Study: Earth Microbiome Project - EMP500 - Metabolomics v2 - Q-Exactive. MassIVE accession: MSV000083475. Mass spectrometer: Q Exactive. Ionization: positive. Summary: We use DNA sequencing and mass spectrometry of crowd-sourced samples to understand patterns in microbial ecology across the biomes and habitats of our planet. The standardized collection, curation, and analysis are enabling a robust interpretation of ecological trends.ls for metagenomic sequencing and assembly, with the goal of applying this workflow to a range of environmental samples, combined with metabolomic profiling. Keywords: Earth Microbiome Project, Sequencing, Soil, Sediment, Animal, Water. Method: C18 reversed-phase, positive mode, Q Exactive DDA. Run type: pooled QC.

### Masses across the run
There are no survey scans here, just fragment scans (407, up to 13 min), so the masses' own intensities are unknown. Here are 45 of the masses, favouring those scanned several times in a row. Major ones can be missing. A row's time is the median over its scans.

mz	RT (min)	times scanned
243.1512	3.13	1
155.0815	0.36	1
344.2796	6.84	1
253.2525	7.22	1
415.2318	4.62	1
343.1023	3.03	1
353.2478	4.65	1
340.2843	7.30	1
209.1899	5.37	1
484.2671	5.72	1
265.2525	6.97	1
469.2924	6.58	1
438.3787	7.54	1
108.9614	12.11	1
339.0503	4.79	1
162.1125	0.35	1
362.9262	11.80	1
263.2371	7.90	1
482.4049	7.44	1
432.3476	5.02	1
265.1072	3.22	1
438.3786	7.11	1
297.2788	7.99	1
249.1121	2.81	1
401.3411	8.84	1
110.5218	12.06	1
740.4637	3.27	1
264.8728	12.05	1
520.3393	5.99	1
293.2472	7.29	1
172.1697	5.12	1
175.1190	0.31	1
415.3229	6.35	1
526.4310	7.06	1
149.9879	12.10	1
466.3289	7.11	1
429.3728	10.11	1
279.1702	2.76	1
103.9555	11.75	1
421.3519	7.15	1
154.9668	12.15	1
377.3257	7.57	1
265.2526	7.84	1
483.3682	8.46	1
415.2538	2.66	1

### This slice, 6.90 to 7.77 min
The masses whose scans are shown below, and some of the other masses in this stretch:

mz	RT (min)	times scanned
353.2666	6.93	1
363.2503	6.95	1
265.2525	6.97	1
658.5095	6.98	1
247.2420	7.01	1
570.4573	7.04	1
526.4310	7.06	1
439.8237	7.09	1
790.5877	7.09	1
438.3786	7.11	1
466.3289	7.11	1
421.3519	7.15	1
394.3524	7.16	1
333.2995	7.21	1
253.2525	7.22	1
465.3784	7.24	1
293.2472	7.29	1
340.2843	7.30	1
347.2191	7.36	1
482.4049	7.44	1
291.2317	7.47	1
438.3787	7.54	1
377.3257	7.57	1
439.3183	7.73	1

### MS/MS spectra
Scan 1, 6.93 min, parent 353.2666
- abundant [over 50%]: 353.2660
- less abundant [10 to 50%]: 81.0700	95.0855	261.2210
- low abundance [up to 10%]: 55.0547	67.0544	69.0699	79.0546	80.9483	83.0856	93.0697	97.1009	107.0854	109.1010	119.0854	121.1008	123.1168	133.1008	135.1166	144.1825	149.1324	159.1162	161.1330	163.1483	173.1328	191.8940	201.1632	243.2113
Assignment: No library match. Formula candidates: C19H38NaO4+ 0.09. By mass alone: 149.1324 C11H17+, 135.1166 C10H15+, 133.1008 C10H13+, 123.1168 C9H15+, 121.1008 C9H13+, 119.0854 C9H11+, 109.1010 C8H13+, 107.0854 C8H11+, 97.1009 C7H13+, 95.0855 C7H11+, 93.0697 C7H9+, 83.0856 C6H11+, 81.0700 C6H9+, 79.0546 C6H7+, 69.0699 C5H9+, 67.0544 C5H7+, 55.0547 C4H7+.

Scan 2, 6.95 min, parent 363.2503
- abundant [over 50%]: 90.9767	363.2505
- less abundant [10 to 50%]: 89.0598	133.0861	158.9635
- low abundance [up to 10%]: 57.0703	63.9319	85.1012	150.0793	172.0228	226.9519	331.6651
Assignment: Ion formula C20H36NaO4+; adduct and structure open. A better scan would help confirm this.

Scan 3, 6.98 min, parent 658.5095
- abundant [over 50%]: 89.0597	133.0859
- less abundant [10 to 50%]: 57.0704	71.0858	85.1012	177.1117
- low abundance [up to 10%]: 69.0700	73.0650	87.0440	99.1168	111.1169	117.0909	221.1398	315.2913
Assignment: Tentatively C13-Alcohol-10-ethoxylate, CCCCCCCCCCCCCOCCOCCOCCOCCOCCOCCOCCOCCOCCOCCO or a related isomer (C33H68O11, [M+NH4]+).
Peaks:
177.1117 C8H17O4+
133.0859 C6H13O3+
117.0909 C6H13O2+
111.1169 C8H15+
99.1168 C7H15+
89.0597 C4H9O2+
87.0440 C4H7O2+
85.1012 C6H13+
71.0858 C5H11+
69.0700 C5H9+
57.0704 C4H9+
Chance of each structure for C33H68O11 [M+NH4]+:
C13-Alcohol-10-ethoxylate, CCCCCCCCCCCCCOCCOCCOCCOCCOCCOCCOCCOCCOCCOCCO (0.38)
CC(C)CCCCCCCCCCOCCOCCOCCOCCOCCOCCOCCOCCOCCOCCO (0.04)
none of these (0.58)

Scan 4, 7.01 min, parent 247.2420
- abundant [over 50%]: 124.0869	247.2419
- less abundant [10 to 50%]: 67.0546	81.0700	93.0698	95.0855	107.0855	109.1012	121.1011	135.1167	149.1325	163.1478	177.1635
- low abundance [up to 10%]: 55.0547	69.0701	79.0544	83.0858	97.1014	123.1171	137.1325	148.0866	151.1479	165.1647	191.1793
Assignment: Ion formula C18H31+; adduct and structure open.
Peaks:
247.2419 precursor
191.1793 C14H23+ loss of C4H8
177.1635 C13H21+ loss of C5H10
165.1647 C12H21+ loss of C6H10
163.1478 C12H19+ loss of C6H12
149.1325 C11H17+ loss of C7H14
137.1325 C10H17+ loss of C8H14
135.1167 C10H15+ loss of C8H16
123.1171 C9H15+ loss of C9H16
121.1011 C9H13+ loss of C9H18
109.1012 C8H13+ loss of C10H18
107.0855 C8H11+ loss of C10H20
97.1014 C7H13+ loss of C11H18
95.0855 C7H11+ loss of C11H20
93.0698 C7H9+ loss of C11H22
83.0858 C6H11+ loss of C12H20
81.0700 C6H9+ loss of C12H22
79.0544 C6H7+ loss of C12H24
69.0701 C5H9+ loss of C13H22
67.0546 C5H7+ loss of C13H24
55.0547 C4H7+ loss of C14H24
Chance of each structure:
octadeca-7,9,12-trien-6-ol, CCCCCC=CCC=CC=CC(O)CCCCC as [M+H-H2O]+ (0.16)
octadeca-9,12,15-trien-8-ol, CCC=CCC=CCC=CC(O)CCCCCCC as [M+H-H2O]+ (0.08)
octadeca-3,6,9,12-tetraene, CCC=CCC=CCC=CCC=CCCCCC as [M+H]+ (0.06)
none of these (0.70)

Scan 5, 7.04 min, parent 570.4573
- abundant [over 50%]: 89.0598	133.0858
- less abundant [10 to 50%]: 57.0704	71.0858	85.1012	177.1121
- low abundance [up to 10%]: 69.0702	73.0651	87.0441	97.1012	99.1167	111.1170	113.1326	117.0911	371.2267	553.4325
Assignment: Tentatively CCCCCCCCCCCCCOCCOCCOCCOCCOCCOCCOCCOCCO or a related isomer (C29H60O9, [M+NH4]+). Class: Organooxygen compounds.
Peaks:
553.4325 C29H61O9+ loss of NH3
371.2267 C16H35O9+ loss of C13H29N
177.1121 C8H17O4+
133.0858 C6H13O3+
117.0911 C6H13O2+
111.1170 C8H15+
99.1167 C7H15+
89.0598 C4H9O2+
87.0441 C4H7O2+
85.1012 C6H13+
73.0651 C4H9O+
71.0858 C5H11+
69.0702 C5H9+
57.0704 C4H9+
Chance of each structure for C29H60O9 [M+NH4]+:
CCCCCCCCCCCCCOCCOCCOCCOCCOCCOCCOCCOCCO (0.41)
CC(C)CCCCCCCCCCOCCOCCOCCOCCOCCOCCOCCOCCO (0.10)
none of these (0.49)

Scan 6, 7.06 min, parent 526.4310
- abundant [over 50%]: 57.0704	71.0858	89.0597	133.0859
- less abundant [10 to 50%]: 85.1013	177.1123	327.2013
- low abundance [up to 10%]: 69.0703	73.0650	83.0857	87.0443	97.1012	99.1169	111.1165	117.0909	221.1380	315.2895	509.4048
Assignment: Tentatively CCCCCCCCCCCCCOCCOCCOCCOCCOCCOCCOCCO or a related isomer (C27H56O8, [M+NH4]+). Class: Organooxygen compounds.
Peaks:
509.4048 C27H57O8+ loss of NH3
327.2013 C14H31O8+ loss of C13H29N
117.0909 C6H13O2+
99.1169 C7H15+
97.1012 C7H13+
85.1013 C6H13+
73.0650 C4H9O+
71.0858 C5H11+
69.0703 C5H9+
57.0704 C4H9+

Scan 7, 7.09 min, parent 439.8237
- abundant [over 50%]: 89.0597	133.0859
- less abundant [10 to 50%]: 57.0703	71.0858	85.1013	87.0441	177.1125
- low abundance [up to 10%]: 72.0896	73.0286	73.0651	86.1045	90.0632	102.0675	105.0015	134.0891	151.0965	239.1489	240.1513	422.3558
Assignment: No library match. No formula scored well. By mass alone: 133.0859 C6H13O3+, 89.0597 C4H9O2+, 87.0441 C4H7O2+, 85.1013 C6H13+, 73.0651 C4H9O+, 73.0286 C3H5O2+, 71.0858 C5H11+, 57.0703 C4H9+. Commonly read as 133.0859 (polyethylene glycol unit), 89.0597 (polyethylene glycol unit), though other structures fit.

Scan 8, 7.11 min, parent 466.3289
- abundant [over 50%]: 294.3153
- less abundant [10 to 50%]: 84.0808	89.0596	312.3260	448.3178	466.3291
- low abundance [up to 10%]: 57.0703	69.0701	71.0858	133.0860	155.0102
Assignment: Level 3: C23H48NO6P | [M+H]+ | LPE O-18:1 or isomer.
Peaks:
466.3291 precursor
448.3178 C23H47NO5P+ loss of H2O
312.3260 C20H42NO+ loss of C3H7O5P
294.3153 C20H40N+ loss of C3H9O6P
84.0808 C5H10N+

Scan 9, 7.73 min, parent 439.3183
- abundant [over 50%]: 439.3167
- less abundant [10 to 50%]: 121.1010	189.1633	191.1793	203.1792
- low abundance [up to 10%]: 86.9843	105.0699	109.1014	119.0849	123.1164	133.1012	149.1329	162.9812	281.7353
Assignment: Ion formula C27H44NaO3+; adduct and structure open. Another ion of the same compound would help confirm this.
Peaks:
439.3167 precursor
203.1792 C15H23+
191.1793 C14H23+
189.1633 C14H21+
149.1329 C11H17+
133.1012 C10H13+
123.1164 C9H15+
121.1010 C9H13+
119.0849 C9H11+
109.1014 C8H13+
105.0699 C8H9+
86.9843 C4NaO+

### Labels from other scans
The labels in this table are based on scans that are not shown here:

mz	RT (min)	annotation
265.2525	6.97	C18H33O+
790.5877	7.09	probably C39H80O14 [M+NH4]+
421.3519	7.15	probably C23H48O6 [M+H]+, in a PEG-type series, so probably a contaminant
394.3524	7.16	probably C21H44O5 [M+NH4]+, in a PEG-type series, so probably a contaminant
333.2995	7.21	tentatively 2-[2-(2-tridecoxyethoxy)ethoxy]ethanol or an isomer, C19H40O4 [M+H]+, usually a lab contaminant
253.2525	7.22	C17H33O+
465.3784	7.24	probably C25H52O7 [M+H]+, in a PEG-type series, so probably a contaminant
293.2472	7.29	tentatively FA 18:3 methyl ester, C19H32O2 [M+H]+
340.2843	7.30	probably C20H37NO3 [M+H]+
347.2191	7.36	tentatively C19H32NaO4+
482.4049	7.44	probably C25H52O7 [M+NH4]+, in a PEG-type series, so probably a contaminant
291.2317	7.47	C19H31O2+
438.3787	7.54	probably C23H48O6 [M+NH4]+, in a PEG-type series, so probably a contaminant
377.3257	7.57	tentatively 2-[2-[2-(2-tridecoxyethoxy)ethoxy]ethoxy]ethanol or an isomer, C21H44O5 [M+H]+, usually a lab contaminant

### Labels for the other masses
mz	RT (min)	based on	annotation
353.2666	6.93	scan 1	unassigned
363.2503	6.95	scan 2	probably C20H36NaO4+
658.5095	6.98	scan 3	tentatively C13-Alcohol-10-ethoxylate or an isomer, C33H68O11 [M+NH4]+, usually a lab contaminant
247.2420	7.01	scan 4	C18H31+
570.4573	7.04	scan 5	tentatively CCCCCCCCCCCCCOCCOCCOCCOCCOCCOCCOCCOCCO or an isomer, C29H60O9 [M+NH4]+, usually a lab contaminant
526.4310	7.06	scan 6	tentatively CCCCCCCCCCCCCOCCOCCOCCOCCOCCOCCOCCO or an isomer, C27H56O8 [M+NH4]+, usually a lab contaminant
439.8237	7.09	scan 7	unassigned
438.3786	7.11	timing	probably [M+NH4]+ of the molecule that gives 421.3519 (C23H48O6), in a PEG-type series, so probably a contaminant
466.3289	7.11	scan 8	tentatively LPE O-18:1 or an isomer, C23H48NO6P [M+H]+
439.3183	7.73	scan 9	probably C27H44NaO3+

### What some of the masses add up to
- At 7.15 min, 2 masses probably come from one molecule, C23H48O6, in a PEG-type series, so probably a contaminant: 421.3519 [M+H]+ and 438.3786 [M+NH4]+.